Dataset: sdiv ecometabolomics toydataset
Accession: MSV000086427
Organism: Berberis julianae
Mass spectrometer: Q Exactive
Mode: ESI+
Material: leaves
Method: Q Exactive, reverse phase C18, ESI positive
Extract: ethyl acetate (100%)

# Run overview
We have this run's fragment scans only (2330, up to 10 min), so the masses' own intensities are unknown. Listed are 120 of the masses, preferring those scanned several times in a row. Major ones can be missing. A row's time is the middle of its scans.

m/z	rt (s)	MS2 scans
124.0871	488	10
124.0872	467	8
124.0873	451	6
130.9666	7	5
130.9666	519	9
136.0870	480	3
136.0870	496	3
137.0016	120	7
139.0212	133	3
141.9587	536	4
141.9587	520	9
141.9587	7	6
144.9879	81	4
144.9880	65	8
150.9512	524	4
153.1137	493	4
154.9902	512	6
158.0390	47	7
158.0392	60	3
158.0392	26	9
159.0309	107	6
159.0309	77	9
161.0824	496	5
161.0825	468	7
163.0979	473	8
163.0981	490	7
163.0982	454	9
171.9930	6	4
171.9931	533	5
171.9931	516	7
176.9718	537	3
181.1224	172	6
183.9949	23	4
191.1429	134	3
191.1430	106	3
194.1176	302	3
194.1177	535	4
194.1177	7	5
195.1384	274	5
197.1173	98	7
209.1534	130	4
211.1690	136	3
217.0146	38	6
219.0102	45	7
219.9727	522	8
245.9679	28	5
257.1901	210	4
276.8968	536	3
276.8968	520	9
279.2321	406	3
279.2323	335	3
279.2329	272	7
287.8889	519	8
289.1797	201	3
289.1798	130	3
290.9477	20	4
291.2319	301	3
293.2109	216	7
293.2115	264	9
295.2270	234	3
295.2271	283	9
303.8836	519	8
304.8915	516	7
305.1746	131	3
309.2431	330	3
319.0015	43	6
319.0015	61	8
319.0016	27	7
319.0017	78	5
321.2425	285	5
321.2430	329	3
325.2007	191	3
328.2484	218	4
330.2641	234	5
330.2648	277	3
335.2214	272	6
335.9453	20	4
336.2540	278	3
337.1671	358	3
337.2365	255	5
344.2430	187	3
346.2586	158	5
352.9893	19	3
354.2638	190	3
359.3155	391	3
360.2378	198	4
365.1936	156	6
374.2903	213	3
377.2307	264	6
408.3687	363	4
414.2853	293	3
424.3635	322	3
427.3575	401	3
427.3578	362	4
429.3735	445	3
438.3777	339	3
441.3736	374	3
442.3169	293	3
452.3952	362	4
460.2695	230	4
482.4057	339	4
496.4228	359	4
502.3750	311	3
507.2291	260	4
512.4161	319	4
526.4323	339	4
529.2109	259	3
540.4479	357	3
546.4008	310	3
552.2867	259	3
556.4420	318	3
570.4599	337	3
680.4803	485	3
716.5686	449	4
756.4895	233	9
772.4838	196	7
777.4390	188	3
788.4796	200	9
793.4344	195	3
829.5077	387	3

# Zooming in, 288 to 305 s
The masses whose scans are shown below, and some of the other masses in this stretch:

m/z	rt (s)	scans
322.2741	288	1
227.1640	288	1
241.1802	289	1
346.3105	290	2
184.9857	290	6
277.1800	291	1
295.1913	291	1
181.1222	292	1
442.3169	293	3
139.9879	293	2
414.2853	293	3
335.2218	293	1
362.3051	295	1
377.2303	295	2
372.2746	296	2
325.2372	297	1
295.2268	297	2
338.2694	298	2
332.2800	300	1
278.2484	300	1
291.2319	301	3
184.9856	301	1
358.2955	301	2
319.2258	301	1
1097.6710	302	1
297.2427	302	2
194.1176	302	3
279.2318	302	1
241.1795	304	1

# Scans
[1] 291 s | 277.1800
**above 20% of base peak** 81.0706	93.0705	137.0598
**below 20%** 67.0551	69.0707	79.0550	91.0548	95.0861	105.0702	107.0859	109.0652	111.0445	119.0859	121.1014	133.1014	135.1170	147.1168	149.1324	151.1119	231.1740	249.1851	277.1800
Ion formula C17H25O3+; adduct and structure open. Confidence 1.00.
Assigned peaks: 277.1800: C17H25O3+ precursor; 249.1851: C16H25O2+; 231.1740: C16H23O+; 151.1119: C10H15O+; 149.1324: C11H17+; 147.1168: C11H15+; 137.0598: C8H9O2+; 135.1170: C10H15+; 133.1014: C10H13+; 121.1014: C9H13+; 119.0859: C9H11+; 111.0445: C6H7O2+; 109.0652: C7H9O+; 107.0859: C8H11+; 105.0702: C8H9+; 95.0861: C7H11+; 93.0705: C7H9+; 91.0548: C7H7+; 81.0706: C6H9+; 79.0550: C6H7+; 69.0707: C5H9+; 67.0551: C5H7+

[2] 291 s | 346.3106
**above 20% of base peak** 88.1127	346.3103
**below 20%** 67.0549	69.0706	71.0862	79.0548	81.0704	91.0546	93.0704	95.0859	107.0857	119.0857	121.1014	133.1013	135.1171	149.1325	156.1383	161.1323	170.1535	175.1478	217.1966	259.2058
[M+H]+ of C23H39NO; a weak lead is N-pentyloctadeca-6,9,12,15-tetraenamide, CCC=CCC=CCC=CCC=CCCCCC(=O)NCCCCC or something close to it. Confidence 0.65.
Assigned peaks: 346.3103: C23H40NO+ precursor; 259.2058: C18H27O+; 217.1966: C16H25+; 175.1478: C13H19+; 170.1535: C10H20NO+; 161.1323: C12H17+; 156.1383: C9H18NO+; 149.1325: C11H17+; 135.1171: C10H15+; 133.1013: C10H13+; 121.1014: C9H13+; 119.0857: C9H11+; 107.0857: C8H11+; 95.0859: C7H11+; 93.0704: C7H9+; 91.0546: C7H7+; 88.1127: C5H14N+; 81.0704: C6H9+; 79.0548: C6H7+; 71.0862: C5H11+; 69.0706: C5H9+; 67.0549: C5H7+

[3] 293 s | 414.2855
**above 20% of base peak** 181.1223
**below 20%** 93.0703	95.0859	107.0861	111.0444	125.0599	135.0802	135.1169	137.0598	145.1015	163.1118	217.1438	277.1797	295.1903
Tentative composition C22H40NO6+. This scan alone may not settle the call. Confidence 0.76.
Assigned peaks: 217.1438: C11H21O4+; 181.1223: C11H17O2+; 163.1118: C11H15O+; 145.1015: C11H13+; 137.0598: C8H9O2+; 135.1169: C10H15+; 125.0599: C7H9O2+; 111.0444: C6H7O2+

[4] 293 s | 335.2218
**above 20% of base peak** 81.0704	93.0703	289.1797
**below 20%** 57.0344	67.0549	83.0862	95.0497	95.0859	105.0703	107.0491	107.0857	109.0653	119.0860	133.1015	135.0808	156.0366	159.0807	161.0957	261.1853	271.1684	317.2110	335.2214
Ion formula C20H31O4+; adduct and structure open. Confidence 0.99.
Assigned peaks: 335.2214: C20H31O4+ precursor; 317.2110: C20H29O3+; 289.1797: C18H25O3+; 261.1853: C17H25O2+; 161.0957: C11H13O+; 159.0807: C11H11O+; 135.0808: C9H11O+; 133.1015: C10H13+; 119.0860: C9H11+; 109.0653: C7H9O+; 107.0857: C8H11+; 107.0491: C7H7O+; 105.0703: C8H9+; 95.0859: C7H11+; 95.0497: C6H7O+; 93.0703: C7H9+; 83.0862: C6H11+; 81.0704: C6H9+; 67.0549: C5H7+; 57.0344: C3H5O+

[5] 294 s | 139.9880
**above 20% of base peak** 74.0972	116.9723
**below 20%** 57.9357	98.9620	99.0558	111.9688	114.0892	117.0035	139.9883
Reads as inorganic or metal-containing ion. This scan alone may not settle the call. Confidence 0.77.

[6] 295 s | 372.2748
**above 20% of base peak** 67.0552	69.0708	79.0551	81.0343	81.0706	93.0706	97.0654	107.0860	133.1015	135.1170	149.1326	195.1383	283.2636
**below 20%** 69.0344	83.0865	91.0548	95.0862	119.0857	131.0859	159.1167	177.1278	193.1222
Ion formula C20H38NO5+; adduct and structure open. Confidence 1.00.
Assigned peaks: 283.2636: C18H35O2+; 195.1383: C12H19O2+; 193.1222: C12H17O2+; 177.1278: C12H17O+; 159.1167: C12H15+; 149.1326: C11H17+; 135.1170: C10H15+; 133.1015: C10H13+; 131.0859: C10H11+; 119.0857: C9H11+; 107.0860: C8H11+; 97.0654: C6H9O+; 95.0862: C7H11+; 93.0706: C7H9+; 91.0548: C7H7+; 83.0865: C6H11+; 81.0706: C6H9+; 81.0343: C5H5O+; 79.0551: C6H7+; 69.0708: C5H9+; 69.0344: C4H5O+; 67.0552: C5H7+

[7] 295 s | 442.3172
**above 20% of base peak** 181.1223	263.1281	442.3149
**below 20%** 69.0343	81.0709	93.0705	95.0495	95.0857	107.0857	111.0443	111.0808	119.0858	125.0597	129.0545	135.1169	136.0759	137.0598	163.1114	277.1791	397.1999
Tentative composition C24H44NO6+. Confidence 0.61.
Assigned peaks: 442.3149: C24H44NO6+ precursor; 181.1223: C11H17O2+; 163.1114: C11H15O+; 135.1169: C10H15+; 119.0858: C9H11+; 111.0443: C6H7O2+; 107.0857: C8H11+

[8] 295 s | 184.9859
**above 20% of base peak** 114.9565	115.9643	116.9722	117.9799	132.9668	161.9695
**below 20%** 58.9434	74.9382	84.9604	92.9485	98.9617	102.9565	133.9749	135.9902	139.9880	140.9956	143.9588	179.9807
Reads as inorganic or metal-containing ion. Confidence 0.80.

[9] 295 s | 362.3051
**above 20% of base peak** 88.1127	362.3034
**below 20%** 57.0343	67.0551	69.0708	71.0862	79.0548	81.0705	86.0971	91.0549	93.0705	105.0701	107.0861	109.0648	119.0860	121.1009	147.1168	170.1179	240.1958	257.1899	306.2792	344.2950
Ion formula C23H40NO2+; adduct and structure open. Confidence 0.97.
Assigned peaks: 362.3034: C23H40NO2+ precursor; 344.2950: C23H38NO+; 306.2792: C20H36NO+; 119.0860: C9H11+; 107.0861: C8H11+; 105.0701: C8H9+; 93.0705: C7H9+; 91.0549: C7H7+; 88.1127: C5H14N+; 79.0548: C6H7+; 71.0862: C5H11+; 67.0551: C5H7+; 57.0343: C3H5O+

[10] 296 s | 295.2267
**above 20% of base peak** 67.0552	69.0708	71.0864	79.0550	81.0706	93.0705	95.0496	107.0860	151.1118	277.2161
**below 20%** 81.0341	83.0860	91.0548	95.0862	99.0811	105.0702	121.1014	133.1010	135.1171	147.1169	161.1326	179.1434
A weak lead: FA 18:3;O, C18H30O3, [M+H]+. Confidence 0.56.
Assigned peaks: 277.2161: C18H29O2+; 179.1434: C12H19O+; 161.1326: C12H17+; 151.1118: C10H15O+; 147.1169: C11H15+; 135.1171: C10H15+; 133.1010: C10H13+; 121.1014: C9H13+; 107.0860: C8H11+; 105.0702: C8H9+; 99.0811: C6H11O+; 95.0862: C7H11+; 95.0496: C6H7O+; 93.0705: C7H9+; 91.0548: C7H7+; 83.0860: C6H11+; 81.0706: C6H9+; 81.0341: C5H5O+; 79.0550: C6H7+; 71.0864: C5H11+; 69.0708: C5H9+; 67.0552: C5H7+

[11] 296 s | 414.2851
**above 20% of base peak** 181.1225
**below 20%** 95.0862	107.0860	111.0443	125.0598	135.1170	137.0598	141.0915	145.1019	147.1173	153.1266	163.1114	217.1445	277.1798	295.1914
Tentative composition C22H40NO6+. Confidence 0.78.
Assigned peaks: 181.1225: C11H17O2+; 137.0598: C8H9O2+; 135.1170: C10H15+; 111.0443: C6H7O2+

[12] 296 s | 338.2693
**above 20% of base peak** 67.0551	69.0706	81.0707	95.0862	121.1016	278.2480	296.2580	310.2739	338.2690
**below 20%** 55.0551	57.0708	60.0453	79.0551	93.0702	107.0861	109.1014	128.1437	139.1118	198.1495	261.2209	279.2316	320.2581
Ion formula C20H36NO3+; adduct and structure open. Confidence 1.00.
Assigned peaks: 338.2690: C20H36NO3+ precursor; 320.2581: C20H34NO2+; 310.2739: C19H36NO2+; 296.2580: C18H34NO2+; 279.2316: C18H31O2+; 278.2480: C18H32NO+; 261.2209: C18H29O+; 198.1495: C11H20NO2+; 139.1118: C9H15O+; 128.1437: C8H18N+; 121.1016: C9H13+; 109.1014: C8H13+; 107.0861: C8H11+; 95.0862: C7H11+; 93.0702: C7H9+; 81.0707: C6H9+; 79.0551: C6H7+; 69.0706: C5H9+; 67.0551: C5H7+; 60.0453: C2H6NO+; 57.0708: C4H9+; 55.0551: C4H7+

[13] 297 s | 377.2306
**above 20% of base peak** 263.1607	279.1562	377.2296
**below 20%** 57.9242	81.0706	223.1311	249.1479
Tentative composition C20H34NaO5+. Confidence 0.76.
Assigned peaks: 377.2296: C20H34NaO5+ precursor; 279.1562: C14H24NaO4+; 249.1479: C13H22NaO3+; 223.1311: C11H20NaO3+; 81.0706: C6H9+

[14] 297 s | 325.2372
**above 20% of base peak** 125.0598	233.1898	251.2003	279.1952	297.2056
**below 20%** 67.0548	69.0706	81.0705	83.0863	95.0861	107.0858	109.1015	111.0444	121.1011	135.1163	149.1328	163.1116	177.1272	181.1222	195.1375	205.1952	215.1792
Tentative composition C19H33O4+. Confidence 0.86.
Assigned peaks: 297.2056: C17H29O4+; 279.1952: C17H27O3+; 251.2003: C16H27O2+; 233.1898: C16H25O+; 215.1792: C16H23+; 205.1952: C15H25+; 195.1375: C12H19O2+; 181.1222: C11H17O2+; 177.1272: C12H17O+; 163.1116: C11H15O+; 149.1328: C11H17+; 135.1163: C10H15+; 125.0598: C7H9O2+; 121.1011: C9H13+; 111.0444: C6H7O2+; 109.1015: C8H13+; 107.0858: C8H11+; 95.0861: C7H11+; 83.0863: C6H11+; 81.0705: C6H9+; 69.0706: C5H9+; 67.0548: C5H7+

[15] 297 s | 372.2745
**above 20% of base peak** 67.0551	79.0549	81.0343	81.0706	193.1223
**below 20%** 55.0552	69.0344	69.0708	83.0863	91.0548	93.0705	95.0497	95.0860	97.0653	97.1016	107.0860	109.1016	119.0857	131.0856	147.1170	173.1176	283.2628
Ion C20H38NO5+, likely [M+NH4]+ of C20H34O5; structure open. Confidence 0.83.
Assigned peaks: 283.2628: C18H35O2+; 193.1223: C12H17O2+; 173.1176: C9H17O3+; 147.1170: C11H15+; 131.0856: C10H11+; 119.0857: C9H11+; 109.1016: C8H13+; 107.0860: C8H11+; 97.1016: C7H13+; 97.0653: C6H9O+; 95.0860: C7H11+; 95.0497: C6H7O+; 93.0705: C7H9+; 91.0548: C7H7+; 83.0863: C6H11+; 81.0706: C6H9+; 81.0343: C5H5O+; 79.0549: C6H7+; 69.0708: C5H9+; 69.0344: C4H5O+; 67.0551: C5H7+; 55.0552: C4H7+

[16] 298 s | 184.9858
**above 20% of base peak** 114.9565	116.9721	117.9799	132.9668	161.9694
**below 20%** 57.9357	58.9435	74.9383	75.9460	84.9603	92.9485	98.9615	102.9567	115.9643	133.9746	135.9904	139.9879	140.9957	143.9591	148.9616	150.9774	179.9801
Reads as inorganic or metal-containing ion. Confidence 0.80.

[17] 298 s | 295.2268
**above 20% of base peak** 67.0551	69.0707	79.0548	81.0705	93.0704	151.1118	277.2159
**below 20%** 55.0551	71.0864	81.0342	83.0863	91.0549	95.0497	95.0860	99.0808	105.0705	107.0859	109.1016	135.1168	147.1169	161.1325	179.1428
A weak lead: FA 18:3;O, C18H30O3, [M+H]+. Confidence 0.56.
Assigned peaks: 277.2159: C18H29O2+; 179.1428: C12H19O+; 161.1325: C12H17+; 151.1118: C10H15O+; 147.1169: C11H15+; 135.1168: C10H15+; 109.1016: C8H13+; 107.0859: C8H11+; 105.0705: C8H9+; 99.0808: C6H11O+; 95.0860: C7H11+; 95.0497: C6H7O+; 93.0704: C7H9+; 91.0549: C7H7+; 83.0863: C6H11+; 81.0705: C6H9+; 81.0342: C5H5O+; 79.0548: C6H7+; 71.0864: C5H11+; 69.0707: C5H9+; 67.0551: C5H7+; 55.0551: C4H7+

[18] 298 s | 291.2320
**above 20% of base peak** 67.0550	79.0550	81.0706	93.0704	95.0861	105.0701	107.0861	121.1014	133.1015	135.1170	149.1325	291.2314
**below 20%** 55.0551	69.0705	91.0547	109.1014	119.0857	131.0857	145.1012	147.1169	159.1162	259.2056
Ion formula C19H31O2+; adduct and structure open. Confidence 1.00. Class: Fatty Acyls.
Assigned peaks: 291.2314: C19H31O2+ precursor; 259.2056: C18H27O+; 149.1325: C11H17+; 147.1169: C11H15+; 145.1012: C11H13+; 135.1170: C10H15+; 133.1015: C10H13+; 131.0857: C10H11+; 121.1014: C9H13+; 119.0857: C9H11+; 109.1014: C8H13+; 107.0861: C8H11+; 105.0701: C8H9+; 95.0861: C7H11+; 93.0704: C7H9+; 91.0547: C7H7+; 81.0706: C6H9+; 79.0550: C6H7+; 69.0705: C5H9+; 67.0550: C5H7+; 55.0551: C4H7+

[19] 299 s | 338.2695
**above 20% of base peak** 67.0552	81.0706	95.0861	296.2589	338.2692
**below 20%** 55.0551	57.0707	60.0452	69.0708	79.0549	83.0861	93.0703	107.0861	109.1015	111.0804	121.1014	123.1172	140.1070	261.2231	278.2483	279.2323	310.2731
Ion formula C20H36NO3+; adduct and structure open. Confidence 0.99.
Assigned peaks: 338.2692: C20H36NO3+ precursor; 296.2589: C18H34NO2+; 279.2323: C18H31O2+; 278.2483: C18H32NO+; 261.2231: C18H29O+; 140.1070: C8H14NO+; 123.1172: C9H15+; 121.1014: C9H13+; 111.0804: C7H11O+; 109.1015: C8H13+; 107.0861: C8H11+; 95.0861: C7H11+; 93.0703: C7H9+; 83.0861: C6H11+; 81.0706: C6H9+; 79.0549: C6H7+; 69.0708: C5H9+; 67.0552: C5H7+; 60.0452: C2H6NO+; 57.0707: C4H9+; 55.0551: C4H7+

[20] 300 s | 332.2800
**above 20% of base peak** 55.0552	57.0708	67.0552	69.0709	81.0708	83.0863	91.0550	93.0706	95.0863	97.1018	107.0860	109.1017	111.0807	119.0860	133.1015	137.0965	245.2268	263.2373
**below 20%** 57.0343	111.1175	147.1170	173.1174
A weak lead: FA 18:1;O2, C18H34O4, [M+NH4]+. Confidence 0.52.
Assigned peaks: 173.1174: C9H17O3+; 147.1170: C11H15+; 137.0965: C9H13O+; 133.1015: C10H13+; 119.0860: C9H11+; 111.1175: C8H15+; 111.0807: C7H11O+; 109.1017: C8H13+; 107.0860: C8H11+; 97.1018: C7H13+; 95.0863: C7H11+; 93.0706: C7H9+; 91.0550: C7H7+; 83.0863: C6H11+; 81.0708: C6H9+; 69.0709: C5H9+; 67.0552: C5H7+; 57.0708: C4H9+; 57.0343: C3H5O+; 55.0552: C4H7+

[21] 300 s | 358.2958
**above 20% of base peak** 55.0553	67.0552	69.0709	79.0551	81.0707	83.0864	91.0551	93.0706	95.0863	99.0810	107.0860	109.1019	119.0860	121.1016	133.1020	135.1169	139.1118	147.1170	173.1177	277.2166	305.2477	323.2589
Ion formula C20H40NO4+; adduct and structure open. Confidence 0.99.
Assigned peaks: 323.2589: C20H35O3+; 305.2477: C20H33O2+; 277.2166: C18H29O2+; 173.1177: C9H17O3+; 147.1170: C11H15+; 139.1118: C9H15O+; 135.1169: C10H15+; 133.1020: C10H13+; 121.1016: C9H13+; 119.0860: C9H11+; 109.1019: C8H13+; 107.0860: C8H11+; 99.0810: C6H11O+; 95.0863: C7H11+; 93.0706: C7H9+; 91.0551: C7H7+; 83.0864: C6H11+; 81.0707: C6H9+; 79.0551: C6H7+; 69.0709: C5H9+; 67.0552: C5H7+; 55.0553: C4H7+

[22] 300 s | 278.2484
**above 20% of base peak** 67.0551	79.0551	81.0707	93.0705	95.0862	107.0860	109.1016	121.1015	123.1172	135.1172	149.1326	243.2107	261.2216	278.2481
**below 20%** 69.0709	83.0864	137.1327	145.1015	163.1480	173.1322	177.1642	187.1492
Ion formula C18H32NO+; adduct and structure open. Confidence 0.98. Class: Fatty Acyls.
Assigned peaks: 278.2481: C18H32NO+ precursor; 261.2216: C18H29O+; 243.2107: C18H27+; 177.1642: C13H21+; 163.1480: C12H19+; 149.1326: C11H17+; 145.1015: C11H13+; 137.1327: C10H17+; 135.1172: C10H15+; 123.1172: C9H15+; 121.1015: C9H13+; 109.1016: C8H13+; 107.0860: C8H11+; 95.0862: C7H11+; 93.0705: C7H9+; 83.0864: C6H11+; 81.0707: C6H9+; 79.0551: C6H7+; 69.0709: C5H9+; 67.0551: C5H7+

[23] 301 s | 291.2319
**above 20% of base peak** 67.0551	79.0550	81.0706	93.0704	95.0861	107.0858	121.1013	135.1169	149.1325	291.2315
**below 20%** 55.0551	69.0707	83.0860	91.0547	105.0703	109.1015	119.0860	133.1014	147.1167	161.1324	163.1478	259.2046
Ion formula C19H31O2+; adduct and structure open. Confidence 1.00. Class: Fatty Acyls.
Assigned peaks: 291.2315: C19H31O2+ precursor; 163.1478: C12H19+; 161.1324: C12H17+; 149.1325: C11H17+; 147.1167: C11H15+; 135.1169: C10H15+; 133.1014: C10H13+; 121.1013: C9H13+; 119.0860: C9H11+; 109.1015: C8H13+; 107.0858: C8H11+; 105.0703: C8H9+; 95.0861: C7H11+; 93.0704: C7H9+; 91.0547: C7H7+; 83.0860: C6H11+; 81.0706: C6H9+; 79.0550: C6H7+; 69.0707: C5H9+; 67.0551: C5H7+; 55.0551: C4H7+

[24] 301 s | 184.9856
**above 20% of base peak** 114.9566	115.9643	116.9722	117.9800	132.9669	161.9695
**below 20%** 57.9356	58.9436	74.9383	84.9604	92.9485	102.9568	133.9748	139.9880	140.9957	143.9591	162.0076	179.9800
Reads as inorganic or metal-containing ion. Confidence 0.80.

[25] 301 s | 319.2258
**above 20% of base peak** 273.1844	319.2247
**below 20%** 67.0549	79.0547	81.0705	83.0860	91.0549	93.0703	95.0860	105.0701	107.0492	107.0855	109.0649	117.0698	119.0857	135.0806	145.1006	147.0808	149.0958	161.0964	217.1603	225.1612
Ion formula C18H32NaO3+; adduct and structure open. This ion alone may not settle the call. Confidence 0.93.
Assigned peaks: 319.2247: C18H32NaO3+ precursor; 273.1844: C16H26NaO2+; 217.1603: C15H21O+; 161.0964: C11H13O+; 149.0958: C10H13O+; 147.0808: C10H11O+; 135.0806: C9H11O+; 119.0857: C9H11+; 117.0698: C9H9+; 109.0649: C7H9O+; 107.0855: C8H11+; 107.0492: C7H7O+; 105.0701: C8H9+; 95.0860: C7H11+; 93.0703: C7H9+; 91.0549: C7H7+; 83.0860: C6H11+; 81.0705: C6H9+; 79.0547: C6H7+; 67.0549: C5H7+

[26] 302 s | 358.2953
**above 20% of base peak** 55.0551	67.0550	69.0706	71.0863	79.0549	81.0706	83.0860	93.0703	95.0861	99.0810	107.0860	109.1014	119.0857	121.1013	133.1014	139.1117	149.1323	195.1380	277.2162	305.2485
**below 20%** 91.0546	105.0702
Ion formula C20H40NO4+; adduct and structure open. Confidence 0.99.
Assigned peaks: 305.2485: C20H33O2+; 277.2162: C18H29O2+; 195.1380: C12H19O2+; 149.1323: C11H17+; 139.1117: C9H15O+; 133.1014: C10H13+; 121.1013: C9H13+; 119.0857: C9H11+; 109.1014: C8H13+; 107.0860: C8H11+; 105.0702: C8H9+; 99.0810: C6H11O+; 95.0861: C7H11+; 93.0703: C7H9+; 91.0546: C7H7+; 83.0860: C6H11+; 81.0706: C6H9+; 79.0549: C6H7+; 71.0863: C5H11+; 69.0706: C5H9+; 67.0550: C5H7+; 55.0551: C4H7+

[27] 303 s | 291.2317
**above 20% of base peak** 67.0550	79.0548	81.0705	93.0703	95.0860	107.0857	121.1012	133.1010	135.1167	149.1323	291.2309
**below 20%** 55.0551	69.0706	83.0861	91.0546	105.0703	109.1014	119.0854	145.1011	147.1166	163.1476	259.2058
Ion formula C19H31O2+; adduct and structure open. Confidence 1.00. Class: Fatty Acyls. Possibly formed in the source.
Assigned peaks: 291.2309: C19H31O2+ precursor; 259.2058: C18H27O+; 149.1323: C11H17+; 147.1166: C11H15+; 145.1011: C11H13+; 135.1167: C10H15+; 133.1010: C10H13+; 121.1012: C9H13+; 119.0854: C9H11+; 109.1014: C8H13+; 107.0857: C8H11+; 105.0703: C8H9+; 95.0860: C7H11+; 93.0703: C7H9+; 91.0546: C7H7+; 83.0861: C6H11+; 81.0705: C6H9+; 79.0548: C6H7+; 69.0706: C5H9+; 67.0550: C5H7+; 55.0551: C4H7+

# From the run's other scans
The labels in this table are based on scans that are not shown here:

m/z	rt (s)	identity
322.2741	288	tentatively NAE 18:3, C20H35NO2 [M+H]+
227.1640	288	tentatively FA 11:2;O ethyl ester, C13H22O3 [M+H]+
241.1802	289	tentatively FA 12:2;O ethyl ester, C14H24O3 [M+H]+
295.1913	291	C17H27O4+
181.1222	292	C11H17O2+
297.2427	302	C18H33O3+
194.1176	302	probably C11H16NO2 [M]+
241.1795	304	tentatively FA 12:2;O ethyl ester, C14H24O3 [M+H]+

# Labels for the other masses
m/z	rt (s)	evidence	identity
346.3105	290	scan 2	tentatively N-pentyloctadeca-6,9,12,15-tetraenamide or an isomer, C23H39NO [M+H]+
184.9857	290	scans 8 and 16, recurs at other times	probably an inorganic or metal-containing ion (perhaps background, or a peak's tail)
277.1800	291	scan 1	C17H25O3+
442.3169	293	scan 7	tentatively C24H44NO6+
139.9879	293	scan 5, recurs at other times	probably an inorganic or metal-containing ion (perhaps background, or a peak's tail)
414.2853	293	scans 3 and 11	tentatively C22H40NO6+
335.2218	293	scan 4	C20H31O4+
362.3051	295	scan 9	C23H40NO2+
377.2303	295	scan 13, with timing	probably [M+Na]+ of the molecule that gives 372.2746 (C20H34O5)
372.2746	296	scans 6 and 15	probably C20H34O5 [M+NH4]+
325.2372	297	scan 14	tentatively C19H33O4+
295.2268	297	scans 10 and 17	tentatively FA 18:3;O, C18H30O3 [M+H]+
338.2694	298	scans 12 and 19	C20H36NO3+
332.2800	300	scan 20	tentatively FA 18:1;O2, C18H34O4 [M+NH4]+
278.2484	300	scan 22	C18H32NO+
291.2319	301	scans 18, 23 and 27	C19H31O2+
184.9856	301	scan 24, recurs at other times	probably an inorganic or metal-containing ion (perhaps background, or a peak's tail)
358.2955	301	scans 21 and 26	C20H40NO4+
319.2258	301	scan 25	probably C18H32NaO3+
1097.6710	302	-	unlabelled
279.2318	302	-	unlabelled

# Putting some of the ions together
- At 296 s, 2 masses probably come from one molecule, C20H34O5: 372.2746 [M+NH4]+ and 377.2303 [M+Na]+.